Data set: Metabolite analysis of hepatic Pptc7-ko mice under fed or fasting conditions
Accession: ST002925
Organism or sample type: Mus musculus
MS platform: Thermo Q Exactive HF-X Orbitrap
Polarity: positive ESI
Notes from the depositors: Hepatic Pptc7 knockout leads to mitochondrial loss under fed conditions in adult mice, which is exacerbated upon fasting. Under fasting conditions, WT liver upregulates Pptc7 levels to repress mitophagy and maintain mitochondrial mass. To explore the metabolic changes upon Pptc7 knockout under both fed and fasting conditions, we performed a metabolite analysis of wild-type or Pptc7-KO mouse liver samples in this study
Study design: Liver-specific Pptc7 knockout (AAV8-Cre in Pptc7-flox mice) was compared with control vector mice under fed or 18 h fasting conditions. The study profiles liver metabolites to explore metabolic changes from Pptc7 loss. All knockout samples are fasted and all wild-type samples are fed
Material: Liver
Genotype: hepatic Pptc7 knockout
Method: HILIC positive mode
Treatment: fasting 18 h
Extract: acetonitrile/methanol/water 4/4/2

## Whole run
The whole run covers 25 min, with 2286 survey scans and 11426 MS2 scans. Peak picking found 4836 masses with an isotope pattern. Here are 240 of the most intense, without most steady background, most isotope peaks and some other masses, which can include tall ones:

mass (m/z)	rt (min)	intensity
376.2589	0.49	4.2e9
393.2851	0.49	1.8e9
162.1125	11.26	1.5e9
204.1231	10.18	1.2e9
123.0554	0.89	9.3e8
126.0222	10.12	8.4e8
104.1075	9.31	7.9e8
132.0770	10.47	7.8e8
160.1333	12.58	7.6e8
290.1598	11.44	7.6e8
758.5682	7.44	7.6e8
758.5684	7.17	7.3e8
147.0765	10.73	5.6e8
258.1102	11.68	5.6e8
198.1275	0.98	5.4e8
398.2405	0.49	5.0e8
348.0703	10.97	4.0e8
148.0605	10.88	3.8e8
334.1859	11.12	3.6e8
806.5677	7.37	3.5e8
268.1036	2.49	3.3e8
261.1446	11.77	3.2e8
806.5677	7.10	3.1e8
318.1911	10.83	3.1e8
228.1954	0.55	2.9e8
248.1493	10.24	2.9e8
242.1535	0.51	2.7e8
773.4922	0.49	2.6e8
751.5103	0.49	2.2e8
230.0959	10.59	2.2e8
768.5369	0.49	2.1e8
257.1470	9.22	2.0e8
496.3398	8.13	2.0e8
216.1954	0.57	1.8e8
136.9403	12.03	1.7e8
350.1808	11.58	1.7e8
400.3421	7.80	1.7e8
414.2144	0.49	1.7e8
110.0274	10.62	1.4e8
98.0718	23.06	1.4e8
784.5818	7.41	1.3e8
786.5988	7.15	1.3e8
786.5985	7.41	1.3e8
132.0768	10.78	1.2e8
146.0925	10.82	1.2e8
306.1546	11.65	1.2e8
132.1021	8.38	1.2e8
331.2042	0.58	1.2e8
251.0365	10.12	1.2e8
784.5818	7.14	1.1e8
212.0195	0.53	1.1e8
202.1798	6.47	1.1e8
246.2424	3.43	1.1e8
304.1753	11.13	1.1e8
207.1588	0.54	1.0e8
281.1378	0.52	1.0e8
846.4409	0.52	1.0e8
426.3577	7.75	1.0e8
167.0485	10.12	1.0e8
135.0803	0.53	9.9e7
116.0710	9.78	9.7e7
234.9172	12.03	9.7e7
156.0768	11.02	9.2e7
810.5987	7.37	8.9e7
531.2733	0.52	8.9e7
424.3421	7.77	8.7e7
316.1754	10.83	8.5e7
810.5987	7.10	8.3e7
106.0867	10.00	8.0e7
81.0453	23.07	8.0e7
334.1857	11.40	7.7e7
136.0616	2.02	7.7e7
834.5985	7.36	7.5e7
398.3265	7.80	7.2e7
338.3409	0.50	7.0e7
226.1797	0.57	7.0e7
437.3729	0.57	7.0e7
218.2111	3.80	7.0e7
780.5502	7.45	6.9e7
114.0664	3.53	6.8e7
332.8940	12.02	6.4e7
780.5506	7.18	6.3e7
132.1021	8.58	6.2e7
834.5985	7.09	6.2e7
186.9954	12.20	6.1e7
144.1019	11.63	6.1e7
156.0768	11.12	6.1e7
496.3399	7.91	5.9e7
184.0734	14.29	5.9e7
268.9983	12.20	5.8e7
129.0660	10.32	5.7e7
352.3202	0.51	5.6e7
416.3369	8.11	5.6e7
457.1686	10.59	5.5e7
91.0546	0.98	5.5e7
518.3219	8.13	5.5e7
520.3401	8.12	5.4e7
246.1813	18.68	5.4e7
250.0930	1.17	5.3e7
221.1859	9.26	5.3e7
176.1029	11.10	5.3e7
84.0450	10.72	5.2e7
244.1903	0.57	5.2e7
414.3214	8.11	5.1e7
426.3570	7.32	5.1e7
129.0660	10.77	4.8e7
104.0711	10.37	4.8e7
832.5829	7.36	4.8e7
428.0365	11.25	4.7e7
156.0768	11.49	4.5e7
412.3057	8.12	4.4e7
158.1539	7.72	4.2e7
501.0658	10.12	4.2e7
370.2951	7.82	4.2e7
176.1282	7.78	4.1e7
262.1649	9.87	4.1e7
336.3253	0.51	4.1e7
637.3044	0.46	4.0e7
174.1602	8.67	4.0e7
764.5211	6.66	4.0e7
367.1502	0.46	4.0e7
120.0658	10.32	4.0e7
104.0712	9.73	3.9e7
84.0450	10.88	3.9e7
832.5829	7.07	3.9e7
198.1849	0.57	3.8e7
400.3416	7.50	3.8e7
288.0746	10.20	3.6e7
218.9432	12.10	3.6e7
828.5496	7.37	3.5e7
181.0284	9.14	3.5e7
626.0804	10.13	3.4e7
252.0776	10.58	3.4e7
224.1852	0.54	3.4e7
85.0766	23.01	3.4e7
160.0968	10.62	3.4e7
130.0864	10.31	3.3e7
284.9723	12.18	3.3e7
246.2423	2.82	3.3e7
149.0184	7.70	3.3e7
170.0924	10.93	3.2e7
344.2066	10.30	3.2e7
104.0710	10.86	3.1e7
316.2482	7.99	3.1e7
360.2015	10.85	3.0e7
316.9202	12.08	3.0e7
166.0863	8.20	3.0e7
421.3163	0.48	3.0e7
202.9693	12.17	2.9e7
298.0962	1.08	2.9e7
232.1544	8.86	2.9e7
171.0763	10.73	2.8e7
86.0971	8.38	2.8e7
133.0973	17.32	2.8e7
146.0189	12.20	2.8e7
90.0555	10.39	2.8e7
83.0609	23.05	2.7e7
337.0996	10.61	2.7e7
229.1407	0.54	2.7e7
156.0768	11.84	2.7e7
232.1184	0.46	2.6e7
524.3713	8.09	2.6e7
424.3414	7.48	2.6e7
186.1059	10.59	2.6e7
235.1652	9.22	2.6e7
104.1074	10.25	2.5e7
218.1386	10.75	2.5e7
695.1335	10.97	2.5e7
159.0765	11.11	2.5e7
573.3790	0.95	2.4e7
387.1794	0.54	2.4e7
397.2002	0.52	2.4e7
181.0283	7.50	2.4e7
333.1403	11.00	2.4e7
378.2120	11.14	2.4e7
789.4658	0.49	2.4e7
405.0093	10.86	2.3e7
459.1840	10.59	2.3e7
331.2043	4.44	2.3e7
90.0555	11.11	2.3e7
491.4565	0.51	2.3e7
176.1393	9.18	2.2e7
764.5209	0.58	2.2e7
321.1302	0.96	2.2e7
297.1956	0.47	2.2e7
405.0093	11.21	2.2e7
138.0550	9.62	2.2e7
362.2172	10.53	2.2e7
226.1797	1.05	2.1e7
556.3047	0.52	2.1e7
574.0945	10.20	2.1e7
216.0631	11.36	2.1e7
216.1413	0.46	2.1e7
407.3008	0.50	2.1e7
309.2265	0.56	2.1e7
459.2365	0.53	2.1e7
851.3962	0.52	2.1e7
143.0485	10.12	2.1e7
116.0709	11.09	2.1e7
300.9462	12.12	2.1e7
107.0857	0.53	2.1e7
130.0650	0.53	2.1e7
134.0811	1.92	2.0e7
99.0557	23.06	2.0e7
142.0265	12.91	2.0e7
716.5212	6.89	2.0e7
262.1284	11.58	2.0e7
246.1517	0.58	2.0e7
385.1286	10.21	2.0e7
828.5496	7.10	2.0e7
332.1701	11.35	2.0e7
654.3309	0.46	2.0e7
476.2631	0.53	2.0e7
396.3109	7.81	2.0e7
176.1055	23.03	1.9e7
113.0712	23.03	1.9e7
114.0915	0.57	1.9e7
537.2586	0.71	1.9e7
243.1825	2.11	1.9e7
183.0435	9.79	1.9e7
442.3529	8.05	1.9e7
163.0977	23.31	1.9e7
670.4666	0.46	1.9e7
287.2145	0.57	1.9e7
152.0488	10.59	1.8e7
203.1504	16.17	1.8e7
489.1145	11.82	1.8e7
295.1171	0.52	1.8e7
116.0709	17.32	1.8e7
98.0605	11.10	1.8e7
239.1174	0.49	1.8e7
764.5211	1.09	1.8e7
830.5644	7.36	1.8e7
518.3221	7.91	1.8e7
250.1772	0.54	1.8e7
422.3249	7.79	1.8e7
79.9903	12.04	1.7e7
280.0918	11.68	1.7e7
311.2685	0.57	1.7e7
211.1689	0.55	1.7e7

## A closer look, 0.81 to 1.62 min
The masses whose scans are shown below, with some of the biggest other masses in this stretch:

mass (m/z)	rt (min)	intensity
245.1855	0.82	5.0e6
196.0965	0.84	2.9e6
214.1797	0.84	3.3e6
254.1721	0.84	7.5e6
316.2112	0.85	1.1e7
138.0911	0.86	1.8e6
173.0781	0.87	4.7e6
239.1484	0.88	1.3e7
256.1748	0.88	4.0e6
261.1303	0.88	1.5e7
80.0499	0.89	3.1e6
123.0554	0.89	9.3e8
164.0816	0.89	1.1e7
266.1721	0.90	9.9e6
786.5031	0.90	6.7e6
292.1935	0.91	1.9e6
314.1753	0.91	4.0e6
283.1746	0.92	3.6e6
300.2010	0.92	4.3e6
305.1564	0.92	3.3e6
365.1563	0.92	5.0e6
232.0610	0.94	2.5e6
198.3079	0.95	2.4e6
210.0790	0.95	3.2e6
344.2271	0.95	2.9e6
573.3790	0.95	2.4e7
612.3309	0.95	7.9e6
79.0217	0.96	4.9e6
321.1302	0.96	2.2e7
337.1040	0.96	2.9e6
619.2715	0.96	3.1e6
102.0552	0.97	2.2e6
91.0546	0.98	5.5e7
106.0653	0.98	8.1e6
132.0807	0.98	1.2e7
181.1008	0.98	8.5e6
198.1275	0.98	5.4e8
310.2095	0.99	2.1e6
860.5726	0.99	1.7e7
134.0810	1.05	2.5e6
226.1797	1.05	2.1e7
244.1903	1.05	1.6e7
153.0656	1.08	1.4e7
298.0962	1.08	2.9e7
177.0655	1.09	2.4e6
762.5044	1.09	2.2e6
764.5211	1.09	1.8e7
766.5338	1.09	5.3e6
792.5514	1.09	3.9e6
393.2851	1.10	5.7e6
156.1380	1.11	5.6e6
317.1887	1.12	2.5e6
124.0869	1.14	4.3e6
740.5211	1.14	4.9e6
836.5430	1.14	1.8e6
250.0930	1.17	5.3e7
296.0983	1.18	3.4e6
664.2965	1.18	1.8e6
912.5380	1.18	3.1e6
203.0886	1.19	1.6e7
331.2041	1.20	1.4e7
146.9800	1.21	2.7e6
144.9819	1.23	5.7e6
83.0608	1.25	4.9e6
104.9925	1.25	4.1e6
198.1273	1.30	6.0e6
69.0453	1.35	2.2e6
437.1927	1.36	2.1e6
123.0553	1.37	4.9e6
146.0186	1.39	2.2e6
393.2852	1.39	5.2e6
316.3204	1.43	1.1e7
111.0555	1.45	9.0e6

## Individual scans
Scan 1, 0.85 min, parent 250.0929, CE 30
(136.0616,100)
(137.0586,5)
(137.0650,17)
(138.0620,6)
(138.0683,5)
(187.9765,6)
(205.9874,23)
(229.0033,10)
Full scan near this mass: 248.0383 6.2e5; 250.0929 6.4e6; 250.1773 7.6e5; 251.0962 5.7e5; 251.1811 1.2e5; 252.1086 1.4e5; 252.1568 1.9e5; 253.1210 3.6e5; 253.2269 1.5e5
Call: The ion is C10H12N5O3+.
Peaks: 136.0616 = C5H6N5+

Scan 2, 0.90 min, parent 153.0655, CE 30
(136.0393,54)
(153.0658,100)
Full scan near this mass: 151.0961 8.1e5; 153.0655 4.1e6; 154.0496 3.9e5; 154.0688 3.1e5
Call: Likely N1-Methyl-4-pyridone-3-carboxamide, Cn1ccc(=O)c(C(N)=O)c1 (C7H8N2O2, [M+H]+).
Structure candidates for C7H8N2O2 [M+H]+, most likely first: 0.79 N1-Methyl-4-pyridone-3-carboxamide, Cn1ccc(=O)c(C(N)=O)c1 | 0.21 not listed
Peaks: 153.0658 = precursor | 136.0393 = C7H6NO2+ (loss of NH3)

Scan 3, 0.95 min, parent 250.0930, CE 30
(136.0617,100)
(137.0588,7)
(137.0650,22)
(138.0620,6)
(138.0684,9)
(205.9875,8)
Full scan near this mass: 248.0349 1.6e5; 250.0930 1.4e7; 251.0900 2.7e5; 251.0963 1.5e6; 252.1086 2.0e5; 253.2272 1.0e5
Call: The ion is C10H12N5O3+.
Peaks: 136.0617 = C5H6N5+

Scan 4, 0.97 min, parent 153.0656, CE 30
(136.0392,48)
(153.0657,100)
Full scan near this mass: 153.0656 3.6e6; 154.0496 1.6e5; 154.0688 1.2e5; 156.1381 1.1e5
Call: Likely N1-Methyl-4-pyridone-3-carboxamide, Cn1ccc(=O)c(C(N)=O)c1 (C7H8N2O2, [M+H]+).
Structure candidates for C7H8N2O2 [M+H]+, most likely first: 0.79 N1-Methyl-4-pyridone-3-carboxamide, Cn1ccc(=O)c(C(N)=O)c1 | 0.21 not listed
Peaks: 153.0657 = precursor | 136.0392 = C7H6NO2+ (loss of NH3)

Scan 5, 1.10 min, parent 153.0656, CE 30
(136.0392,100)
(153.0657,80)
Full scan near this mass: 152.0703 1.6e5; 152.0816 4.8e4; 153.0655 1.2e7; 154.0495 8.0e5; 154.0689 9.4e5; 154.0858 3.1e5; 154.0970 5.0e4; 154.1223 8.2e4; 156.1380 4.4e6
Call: Ion C7H9N2O2+, likely [M+H]+ of C7H8N2O2; structure open.
Structure candidates for C7H8N2O2 [M+H]+, most likely first: 0.41 N1-Methyl-4-pyridone-3-carboxamide, Cn1ccc(=O)c(C(N)=O)c1 | 0.59 not listed
Peaks: 153.0657 = precursor | 136.0392 = C7H6NO2+ (loss of NH3)

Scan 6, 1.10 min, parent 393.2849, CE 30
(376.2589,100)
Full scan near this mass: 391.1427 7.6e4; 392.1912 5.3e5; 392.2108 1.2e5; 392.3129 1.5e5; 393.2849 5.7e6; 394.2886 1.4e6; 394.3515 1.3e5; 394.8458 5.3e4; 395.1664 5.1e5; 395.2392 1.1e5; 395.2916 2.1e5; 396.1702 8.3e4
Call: Tentatively CC(C)(C)C(=O)Nc1cc(NC(=O)C(C)(C)C)cc(NC(=O)C(C)(C)C)c1 (C21H33N3O3, [M+NH4]+). This scan alone may not settle the call.
Structure candidates for C21H33N3O3 [M+NH4]+, most likely first: 0.55 CC(C)(C)C(=O)Nc1cc(NC(=O)C(C)(C)C)cc(NC(=O)C(C)(C)C)c1 | 0.45 not listed
Peaks: 376.2589 = C21H34N3O3+ (loss of NH3)

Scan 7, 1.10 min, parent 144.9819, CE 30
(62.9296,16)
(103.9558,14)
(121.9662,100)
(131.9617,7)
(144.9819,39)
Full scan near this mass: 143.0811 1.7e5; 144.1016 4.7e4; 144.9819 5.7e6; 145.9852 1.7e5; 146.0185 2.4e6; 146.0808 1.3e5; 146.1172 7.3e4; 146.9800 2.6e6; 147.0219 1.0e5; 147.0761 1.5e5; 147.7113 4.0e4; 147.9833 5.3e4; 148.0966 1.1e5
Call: Likely inorganic or metal-containing ion.

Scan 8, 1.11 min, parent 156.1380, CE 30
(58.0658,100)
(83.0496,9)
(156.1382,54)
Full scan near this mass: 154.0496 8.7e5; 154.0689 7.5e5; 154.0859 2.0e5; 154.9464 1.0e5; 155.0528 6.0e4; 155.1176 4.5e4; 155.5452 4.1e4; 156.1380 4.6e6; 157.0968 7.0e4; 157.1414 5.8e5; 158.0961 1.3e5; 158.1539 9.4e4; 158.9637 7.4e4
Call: Likely Triacetonamine, CC1(C)CC(=O)CC(C)(C)N1 (C9H17NO, [M+H]+). Class: Piperidines.
Structure candidates for C9H17NO [M+H]+, most likely first: 0.86 Triacetonamine, CC1(C)CC(=O)CC(C)(C)N1 | 0.14 not listed
Peaks: 156.1382 = precursor | 83.0496 = C5H7O+ (loss of C4H11N) | 58.0658 = C3H8N+ (loss of C6H10O)

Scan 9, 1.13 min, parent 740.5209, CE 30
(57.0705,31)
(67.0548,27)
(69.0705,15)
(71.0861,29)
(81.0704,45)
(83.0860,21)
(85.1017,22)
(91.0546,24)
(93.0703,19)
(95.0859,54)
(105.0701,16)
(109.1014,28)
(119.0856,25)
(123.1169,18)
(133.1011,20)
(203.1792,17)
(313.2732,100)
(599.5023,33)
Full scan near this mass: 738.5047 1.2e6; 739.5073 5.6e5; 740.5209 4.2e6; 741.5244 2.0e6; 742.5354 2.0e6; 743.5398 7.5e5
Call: [M+H]+ of PE 36:4, C41H74NO8P (rule-based lipid annotation). Sum composition; the individual chains are not resolved.
Peaks: 599.5023 = C39H67O4+ | 313.2732 = C19H37O3+ | 203.1792 = C15H23+ | 133.1011 = C10H13+ | 123.1169 = C9H15+ | 119.0856 = C9H11+ | 109.1014 = C8H13+ | 105.0701 = C8H9+ | 95.0859 = C7H11+ | 93.0703 = C7H9+ | 91.0546 = C7H7+ | 85.1017 = C6H13+ | 83.0860 = C6H11+ | 81.0704 = C6H9+ | 71.0861 = C5H11+ | 69.0705 = C5H9+ | 67.0548 = C5H7+ | 57.0705 = C4H9+

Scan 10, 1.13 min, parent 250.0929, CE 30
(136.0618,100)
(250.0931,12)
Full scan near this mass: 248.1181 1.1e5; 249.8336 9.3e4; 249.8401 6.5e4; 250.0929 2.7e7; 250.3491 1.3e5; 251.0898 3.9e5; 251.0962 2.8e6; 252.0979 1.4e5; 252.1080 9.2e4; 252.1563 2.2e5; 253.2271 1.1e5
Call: The ion is C10H12N5O3+. This scan alone may not settle the call.
Peaks: 250.0931 = precursor | 136.0618 = C5H6N5+

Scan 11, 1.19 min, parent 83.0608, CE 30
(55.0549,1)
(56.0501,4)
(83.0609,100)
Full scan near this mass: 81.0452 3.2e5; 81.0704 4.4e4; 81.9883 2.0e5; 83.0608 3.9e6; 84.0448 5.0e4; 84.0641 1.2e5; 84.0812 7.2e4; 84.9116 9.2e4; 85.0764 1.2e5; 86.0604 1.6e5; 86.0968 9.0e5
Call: Ion C4H7N2+, likely [M+H]+ of C4H6N2; structure open. This scan alone may not settle the call.
Structure candidates for C4H6N2 [M+H]+, most likely first: 0.31 Fomepizole, Cc1cn[nH]c1 | 0.05 4-methylimidazole, Cc1cnc[nH]1 | 0.03 N-methylpyrazole, Cn1cccn1 | 0.03 5-methyl-1H-pyrazole, Cc1ccn[nH]1 | 0.03 1-Methylimidazole, Cn1ccnc1 | 0.55 not listed
Peaks: 83.0609 = precursor | 56.0501 = C3H6N+ (loss of HCN)

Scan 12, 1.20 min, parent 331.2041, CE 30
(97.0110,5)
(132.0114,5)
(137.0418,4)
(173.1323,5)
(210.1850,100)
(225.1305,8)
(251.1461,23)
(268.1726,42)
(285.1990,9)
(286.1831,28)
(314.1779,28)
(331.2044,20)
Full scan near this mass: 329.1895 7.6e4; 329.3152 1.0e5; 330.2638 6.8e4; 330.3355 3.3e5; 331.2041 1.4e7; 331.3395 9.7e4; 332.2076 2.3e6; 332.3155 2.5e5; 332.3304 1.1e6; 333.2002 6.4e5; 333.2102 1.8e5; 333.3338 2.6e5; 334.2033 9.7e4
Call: The ion is C16H31N2O3S+.
Peaks: 331.2044 = precursor | 314.1779 = C16H28NO3S+ (loss of NH3) | 286.1831 = C15H28NO2S+ (loss of CH3NO) | 285.1990 = C15H29N2OS+ (loss of CH2O2) | 268.1726 = C15H26NOS+ (loss of CH5NO2) | 251.1461 = C15H23OS+ | 225.1305 = C13H21OS+ | 210.1850 = C13H24NO+ | 173.1323 = C13H17+ | 137.0418 = C8H9S+ | 132.0114 = C4H6NO2S+ | 97.0110 = C5H5S+

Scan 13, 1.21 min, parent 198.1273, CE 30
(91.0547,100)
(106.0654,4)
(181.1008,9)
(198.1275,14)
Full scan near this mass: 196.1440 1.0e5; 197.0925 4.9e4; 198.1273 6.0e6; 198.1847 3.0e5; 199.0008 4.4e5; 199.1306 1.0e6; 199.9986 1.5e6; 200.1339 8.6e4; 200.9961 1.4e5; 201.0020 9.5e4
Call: The ion is C14H16N+.
Peaks: 198.1275 = precursor | 181.1008 = C14H13+ (loss of NH3) | 106.0654 = C7H8N+ (loss of C7H8) | 91.0547 = C7H7+

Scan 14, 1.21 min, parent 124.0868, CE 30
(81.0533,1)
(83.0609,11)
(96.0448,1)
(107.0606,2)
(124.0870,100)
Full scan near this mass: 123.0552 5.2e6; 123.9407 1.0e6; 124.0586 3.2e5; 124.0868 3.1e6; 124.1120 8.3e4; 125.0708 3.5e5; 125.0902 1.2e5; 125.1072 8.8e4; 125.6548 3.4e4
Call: The ion is C6H10N3+.
Peaks: 124.0870 = precursor | 107.0606 = C6H7N2+ (loss of NH3) | 83.0609 = C4H7N2+ (loss of C2H3N)

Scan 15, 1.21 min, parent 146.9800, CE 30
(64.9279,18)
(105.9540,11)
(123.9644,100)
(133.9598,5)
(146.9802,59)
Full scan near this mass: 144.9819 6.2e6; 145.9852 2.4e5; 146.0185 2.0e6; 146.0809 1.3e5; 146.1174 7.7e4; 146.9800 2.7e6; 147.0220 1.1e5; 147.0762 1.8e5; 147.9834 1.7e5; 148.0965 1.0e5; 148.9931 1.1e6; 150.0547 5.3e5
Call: Likely magnesium adduct ion: MgC2H4N2O2Cl+.

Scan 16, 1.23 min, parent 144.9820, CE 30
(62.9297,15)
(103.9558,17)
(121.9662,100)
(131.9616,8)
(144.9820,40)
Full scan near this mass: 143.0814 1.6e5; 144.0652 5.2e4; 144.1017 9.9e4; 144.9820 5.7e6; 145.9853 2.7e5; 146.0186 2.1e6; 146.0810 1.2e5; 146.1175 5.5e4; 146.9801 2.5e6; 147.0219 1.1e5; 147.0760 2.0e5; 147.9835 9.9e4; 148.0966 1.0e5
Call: Likely inorganic or metal-containing ion.

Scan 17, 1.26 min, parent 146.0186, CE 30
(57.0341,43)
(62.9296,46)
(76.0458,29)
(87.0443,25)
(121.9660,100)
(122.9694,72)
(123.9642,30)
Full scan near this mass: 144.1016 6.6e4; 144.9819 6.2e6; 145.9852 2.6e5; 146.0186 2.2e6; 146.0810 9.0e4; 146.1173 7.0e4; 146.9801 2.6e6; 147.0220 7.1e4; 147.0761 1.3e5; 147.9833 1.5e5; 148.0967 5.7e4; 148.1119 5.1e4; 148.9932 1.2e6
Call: Likely inorganic or metal-containing ion.

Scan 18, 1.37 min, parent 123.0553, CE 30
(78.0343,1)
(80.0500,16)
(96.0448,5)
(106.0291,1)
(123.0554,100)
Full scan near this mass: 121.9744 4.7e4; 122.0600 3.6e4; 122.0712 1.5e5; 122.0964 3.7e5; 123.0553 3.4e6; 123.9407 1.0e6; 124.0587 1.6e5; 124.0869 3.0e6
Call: [M+H]+ of C6H6N2O; probably Nicotinamide, NC(=O)c1cccnc1 or a near isomer.
Structure candidates for C6H6N2O [M+H]+, most likely first: 0.45 Nicotinamide, NC(=O)c1cccnc1 | 0.55 not listed
Peaks: 123.0554 = precursor | 106.0291 = C6H4NO+ (loss of NH3) | 96.0448 = C5H6NO+ (loss of HCN) | 80.0500 = C5H6N+ (loss of HNCO) | 78.0343 = C5H4N+ (loss of CH3NO)

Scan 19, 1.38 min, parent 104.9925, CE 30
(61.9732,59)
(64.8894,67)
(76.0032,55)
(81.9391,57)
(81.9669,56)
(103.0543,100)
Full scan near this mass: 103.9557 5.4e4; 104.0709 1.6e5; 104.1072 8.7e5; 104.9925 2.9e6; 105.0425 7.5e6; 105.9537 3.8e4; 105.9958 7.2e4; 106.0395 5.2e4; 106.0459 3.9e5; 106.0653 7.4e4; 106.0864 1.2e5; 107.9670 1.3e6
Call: Likely inorganic or metal-containing ion. The spectrum may be mixed.

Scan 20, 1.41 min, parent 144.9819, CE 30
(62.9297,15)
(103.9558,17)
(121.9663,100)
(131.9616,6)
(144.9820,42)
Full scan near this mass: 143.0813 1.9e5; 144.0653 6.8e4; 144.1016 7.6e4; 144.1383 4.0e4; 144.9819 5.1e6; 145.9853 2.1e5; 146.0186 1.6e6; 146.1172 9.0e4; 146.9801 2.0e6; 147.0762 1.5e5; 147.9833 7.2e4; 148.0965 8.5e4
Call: Likely inorganic or metal-containing ion.

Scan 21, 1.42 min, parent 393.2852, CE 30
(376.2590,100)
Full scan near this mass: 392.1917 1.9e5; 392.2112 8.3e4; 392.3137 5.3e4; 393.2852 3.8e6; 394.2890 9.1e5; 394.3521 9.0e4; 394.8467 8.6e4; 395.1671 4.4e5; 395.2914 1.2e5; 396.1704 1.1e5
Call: Ion formula probably C21H37N4O3+. This scan alone may not settle the call.
Structure candidates for C21H33N3O3 [M+NH4]+, most likely first: 0.28 CC(C)(C)C(=O)Nc1cc(NC(=O)C(C)(C)C)cc(NC(=O)C(C)(C)C)c1 | 0.04 CC(C)(C)C(=O)Nc1ccc(NC(=O)C(C)(C)C)c(NC(=O)C(C)(C)C)c1 | 0.03 CC(C)CC(=O)Nc1cc(NC(=O)C(C)(C)C)cc(NC(=O)C(C)(C)C)c1 | 0.65 not listed
Peaks: 376.2590 = C21H34N3O3+ (loss of NH3)

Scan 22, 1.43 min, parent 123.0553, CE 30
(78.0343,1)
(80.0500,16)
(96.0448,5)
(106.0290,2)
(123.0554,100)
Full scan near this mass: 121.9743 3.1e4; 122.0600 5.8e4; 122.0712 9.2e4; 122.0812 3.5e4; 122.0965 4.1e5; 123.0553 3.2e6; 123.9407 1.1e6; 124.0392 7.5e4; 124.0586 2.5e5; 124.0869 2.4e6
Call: [M+H]+ of C6H6N2O; probably Nicotinamide, NC(=O)c1cccnc1 or a near isomer. Class: Pyridines and derivatives.
Structure candidates for C6H6N2O [M+H]+, most likely first: 0.45 Nicotinamide, NC(=O)c1cccnc1 | 0.55 not listed
Peaks: 123.0554 = precursor | 106.0290 = C6H4NO+ (loss of NH3) | 96.0448 = C5H6NO+ (loss of HCN) | 80.0500 = C5H6N+ (loss of HNCO) | 78.0343 = C5H4N+ (loss of CH3NO)

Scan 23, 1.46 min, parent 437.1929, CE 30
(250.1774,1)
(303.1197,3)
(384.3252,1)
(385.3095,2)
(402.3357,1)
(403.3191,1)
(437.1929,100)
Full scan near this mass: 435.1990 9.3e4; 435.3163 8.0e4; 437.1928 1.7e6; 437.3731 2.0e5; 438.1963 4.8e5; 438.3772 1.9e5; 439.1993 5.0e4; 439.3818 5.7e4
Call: Ion formula probably C24H30NaO6+. This scan alone may not settle the call.

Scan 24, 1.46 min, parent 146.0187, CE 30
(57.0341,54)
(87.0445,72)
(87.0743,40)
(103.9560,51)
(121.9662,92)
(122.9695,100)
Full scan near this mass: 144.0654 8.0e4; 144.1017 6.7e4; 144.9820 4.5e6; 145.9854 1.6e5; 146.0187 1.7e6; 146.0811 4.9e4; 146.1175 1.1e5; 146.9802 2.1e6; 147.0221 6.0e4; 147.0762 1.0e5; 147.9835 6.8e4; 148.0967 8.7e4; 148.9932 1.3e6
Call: Likely inorganic or metal-containing ion.

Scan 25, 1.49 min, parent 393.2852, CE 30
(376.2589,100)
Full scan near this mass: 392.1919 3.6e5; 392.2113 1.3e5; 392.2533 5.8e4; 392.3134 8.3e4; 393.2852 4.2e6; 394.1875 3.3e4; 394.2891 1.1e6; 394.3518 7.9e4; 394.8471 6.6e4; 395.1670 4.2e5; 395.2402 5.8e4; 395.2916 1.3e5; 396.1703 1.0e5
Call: Ion formula probably C21H37N4O3+.
Structure candidates for C21H33N3O3 [M+NH4]+, most likely first: 0.45 CC(C)(C)C(=O)Nc1cc(NC(=O)C(C)(C)C)cc(NC(=O)C(C)(C)C)c1 | 0.55 not listed
Peaks: 376.2589 = C21H34N3O3+ (loss of NH3)

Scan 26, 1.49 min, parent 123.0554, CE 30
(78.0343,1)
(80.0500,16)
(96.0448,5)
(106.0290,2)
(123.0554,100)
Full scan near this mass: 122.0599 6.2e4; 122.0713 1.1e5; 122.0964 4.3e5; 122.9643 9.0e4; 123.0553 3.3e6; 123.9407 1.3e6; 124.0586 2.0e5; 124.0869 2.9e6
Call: [M+H]+ of C6H6N2O; probably Nicotinamide, NC(=O)c1cccnc1 or a near isomer. Class: Pyridines and derivatives.
Structure candidates for C6H6N2O [M+H]+, most likely first: 0.45 Nicotinamide, NC(=O)c1cccnc1 | 0.55 not listed
Peaks: 123.0554 = precursor | 106.0290 = C6H4NO+ (loss of NH3) | 96.0448 = C5H6NO+ (loss of HCN) | 80.0500 = C5H6N+ (loss of HNCO) | 78.0343 = C5H4N+ (loss of CH3NO)

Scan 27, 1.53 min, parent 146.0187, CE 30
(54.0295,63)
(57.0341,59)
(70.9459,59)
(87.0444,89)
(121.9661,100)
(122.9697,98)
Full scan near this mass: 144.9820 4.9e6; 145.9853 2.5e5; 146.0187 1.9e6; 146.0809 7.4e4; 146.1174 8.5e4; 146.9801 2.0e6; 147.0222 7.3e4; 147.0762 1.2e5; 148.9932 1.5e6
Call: Likely inorganic or metal-containing ion. This scan alone may not settle the call.

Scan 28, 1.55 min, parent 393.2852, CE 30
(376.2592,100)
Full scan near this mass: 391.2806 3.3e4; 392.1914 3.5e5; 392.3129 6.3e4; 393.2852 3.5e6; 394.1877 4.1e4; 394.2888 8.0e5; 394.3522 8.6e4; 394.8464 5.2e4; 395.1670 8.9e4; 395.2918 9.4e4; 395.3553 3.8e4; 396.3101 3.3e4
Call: Ion formula probably C21H37N4O3+. This scan alone may not settle the call.
Structure candidates for C21H33N3O3 [M+NH4]+, most likely first: 0.28 CC(C)(C)C(=O)Nc1cc(NC(=O)C(C)(C)C)cc(NC(=O)C(C)(C)C)c1 | 0.04 CC(C)(C)C(=O)Nc1ccc(NC(=O)C(C)(C)C)c(NC(=O)C(C)(C)C)c1 | 0.03 CC(C)CC(=O)Nc1cc(NC(=O)C(C)(C)C)cc(NC(=O)C(C)(C)C)c1 | 0.65 not listed
Peaks: 376.2592 = C21H34N3O3+ (loss of NH3)

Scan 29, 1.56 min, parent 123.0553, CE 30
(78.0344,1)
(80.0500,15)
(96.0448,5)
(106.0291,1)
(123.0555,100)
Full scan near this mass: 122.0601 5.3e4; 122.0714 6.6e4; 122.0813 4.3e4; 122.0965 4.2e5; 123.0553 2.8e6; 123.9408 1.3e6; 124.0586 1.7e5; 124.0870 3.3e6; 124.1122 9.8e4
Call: [M+H]+ of C6H6N2O; probably Nicotinamide, NC(=O)c1cccnc1 or a near isomer. Class: Pyridines and derivatives.
Structure candidates for C6H6N2O [M+H]+, most likely first: 0.45 Nicotinamide, NC(=O)c1cccnc1 | 0.55 not listed
Peaks: 123.0555 = precursor | 106.0291 = C6H4NO+ (loss of NH3) | 96.0448 = C5H6NO+ (loss of HCN) | 80.0500 = C5H6N+ (loss of HNCO) | 78.0344 = C5H4N+ (loss of CH3NO)

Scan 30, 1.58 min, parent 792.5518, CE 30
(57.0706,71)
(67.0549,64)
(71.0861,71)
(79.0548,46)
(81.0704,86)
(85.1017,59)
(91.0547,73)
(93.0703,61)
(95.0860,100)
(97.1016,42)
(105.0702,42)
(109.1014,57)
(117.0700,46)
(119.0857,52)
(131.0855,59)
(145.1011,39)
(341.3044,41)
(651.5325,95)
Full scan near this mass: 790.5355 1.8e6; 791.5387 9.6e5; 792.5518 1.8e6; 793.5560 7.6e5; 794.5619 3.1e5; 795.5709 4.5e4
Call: The ion is C45H79NO8P+.
Peaks: 341.3044 = C21H41O3+ | 145.1011 = C11H13+ | 131.0855 = C10H11+ | 119.0857 = C9H11+ | 117.0700 = C9H9+ | 109.1014 = C8H13+ | 105.0702 = C8H9+ | 97.1016 = C7H13+ | 95.0860 = C7H11+ | 93.0703 = C7H9+ | 91.0547 = C7H7+ | 85.1017 = C6H13+ | 81.0704 = C6H9+ | 79.0548 = C6H7+ | 71.0861 = C5H11+ | 67.0549 = C5H7+ | 57.0706 = C4H9+

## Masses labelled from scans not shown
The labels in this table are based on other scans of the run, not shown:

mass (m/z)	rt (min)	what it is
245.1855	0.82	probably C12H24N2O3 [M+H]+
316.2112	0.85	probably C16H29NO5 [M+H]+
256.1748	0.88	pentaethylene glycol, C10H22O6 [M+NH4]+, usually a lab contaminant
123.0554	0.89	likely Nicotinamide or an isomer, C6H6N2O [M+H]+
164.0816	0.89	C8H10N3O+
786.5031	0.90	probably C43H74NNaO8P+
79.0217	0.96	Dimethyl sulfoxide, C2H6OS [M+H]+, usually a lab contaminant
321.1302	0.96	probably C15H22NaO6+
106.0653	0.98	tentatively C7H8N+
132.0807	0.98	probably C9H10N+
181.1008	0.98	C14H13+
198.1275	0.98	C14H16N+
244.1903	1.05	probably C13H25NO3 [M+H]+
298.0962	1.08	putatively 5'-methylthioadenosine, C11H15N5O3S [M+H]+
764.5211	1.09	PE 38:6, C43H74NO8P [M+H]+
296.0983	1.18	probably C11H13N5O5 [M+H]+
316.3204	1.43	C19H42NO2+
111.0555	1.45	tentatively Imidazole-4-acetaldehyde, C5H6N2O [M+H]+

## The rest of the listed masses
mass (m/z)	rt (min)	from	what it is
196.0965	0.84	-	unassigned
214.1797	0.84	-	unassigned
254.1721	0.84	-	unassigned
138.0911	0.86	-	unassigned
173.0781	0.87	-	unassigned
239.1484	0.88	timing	probably [M+H]+ of the molecule that gives 256.1748 (pentaethylene glycol), usually a lab contaminant
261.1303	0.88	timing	probably [M+Na]+ of the molecule that gives 256.1748 (pentaethylene glycol), usually a lab contaminant
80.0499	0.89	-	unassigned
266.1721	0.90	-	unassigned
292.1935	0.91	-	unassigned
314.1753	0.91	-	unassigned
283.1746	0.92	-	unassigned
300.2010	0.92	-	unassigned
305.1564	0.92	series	probably an ethoxylated polymer, one of a series 44.026 Da apart in neutral mass
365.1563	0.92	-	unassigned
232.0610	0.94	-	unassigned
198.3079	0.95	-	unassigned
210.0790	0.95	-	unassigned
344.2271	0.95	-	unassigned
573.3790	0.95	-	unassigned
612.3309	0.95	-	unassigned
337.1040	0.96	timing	probably [M+K]+ of the molecule that gives 321.1302 (C15H22O6)
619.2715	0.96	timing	probably [2M+Na]+ of the molecule that gives 321.1302 (C15H22O6)
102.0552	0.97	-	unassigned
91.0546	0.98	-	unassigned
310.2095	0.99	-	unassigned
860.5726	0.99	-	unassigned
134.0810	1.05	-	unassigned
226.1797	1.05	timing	probably [M+H-H2O]+ of the molecule that gives 244.1903 (C13H25NO3)
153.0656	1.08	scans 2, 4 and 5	likely N1-Methyl-4-pyridone-3-carboxamide, C7H8N2O2 [M+H]+
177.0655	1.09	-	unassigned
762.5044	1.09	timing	probably [M+Na]+ of the molecule that gives 740.5211 (PE 36:4)
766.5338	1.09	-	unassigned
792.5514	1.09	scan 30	C45H79NO8P+
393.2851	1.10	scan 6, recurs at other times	tentatively CC(C)(C)C(=O)Nc1cc(NC(=O)C(C)(C)C)cc(NC(=O)C(C)(C)C)c1, C21H33N3O3 [M+NH4]+, usually a lab contaminant (perhaps background, or a peak's tail)
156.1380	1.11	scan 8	likely Triacetonamine, C9H17NO [M+H]+, usually a lab contaminant
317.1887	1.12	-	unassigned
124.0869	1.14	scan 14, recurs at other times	C6H10N3+ (perhaps background, or a peak's tail)
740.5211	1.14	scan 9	PE 36:4, C41H74NO8P [M+H]+
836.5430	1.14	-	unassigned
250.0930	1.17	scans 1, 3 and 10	C10H12N5O3+
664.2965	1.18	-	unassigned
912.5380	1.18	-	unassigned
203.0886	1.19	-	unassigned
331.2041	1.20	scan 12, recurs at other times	C16H31N2O3S+ (perhaps background, or a peak's tail)
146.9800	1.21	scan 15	probably a magnesium adduct ion
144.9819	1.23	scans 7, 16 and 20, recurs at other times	probably an inorganic or metal-containing ion (perhaps background, or a peak's tail)
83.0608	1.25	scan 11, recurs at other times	probably C4H6N2 [M+H]+ (perhaps background, or a peak's tail)
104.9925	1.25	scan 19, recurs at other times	probably an inorganic or metal-containing ion (perhaps background, or a peak's tail)
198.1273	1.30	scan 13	C14H16N+
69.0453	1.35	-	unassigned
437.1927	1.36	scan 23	tentatively C24H30NaO6+
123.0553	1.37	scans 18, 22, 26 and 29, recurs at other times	likely Nicotinamide or an isomer, C6H6N2O [M+H]+ (perhaps background, or a peak's tail)
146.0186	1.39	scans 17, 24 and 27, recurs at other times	probably an inorganic or metal-containing ion (perhaps background, or a peak's tail)
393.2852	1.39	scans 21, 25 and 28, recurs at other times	tentatively C21H37N4O3+ (perhaps background, or a peak's tail)

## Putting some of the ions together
- At 0.88 min, 3 masses probably come from one molecule, pentaethylene glycol (C10H22O6), usually a lab contaminant: 256.1748 [M+NH4]+, 239.1484 [M+H]+ and 261.1303 [M+Na]+.
- At 0.96 min, 3 masses probably come from one molecule, C15H22O6: 321.1302 [M+Na]+, 337.1040 [M+K]+ and 619.2715 [2M+Na]+.
- At 1.05 min, 2 masses probably come from one molecule, C13H25NO3: 244.1903 [M+H]+ and 226.1797 [M+H-H2O]+.
- At 1.14 min, 2 masses probably come from one molecule, PE 36:4 (C41H74NO8P): 740.5211 [M+H]+ and 762.5044 [M+Na]+.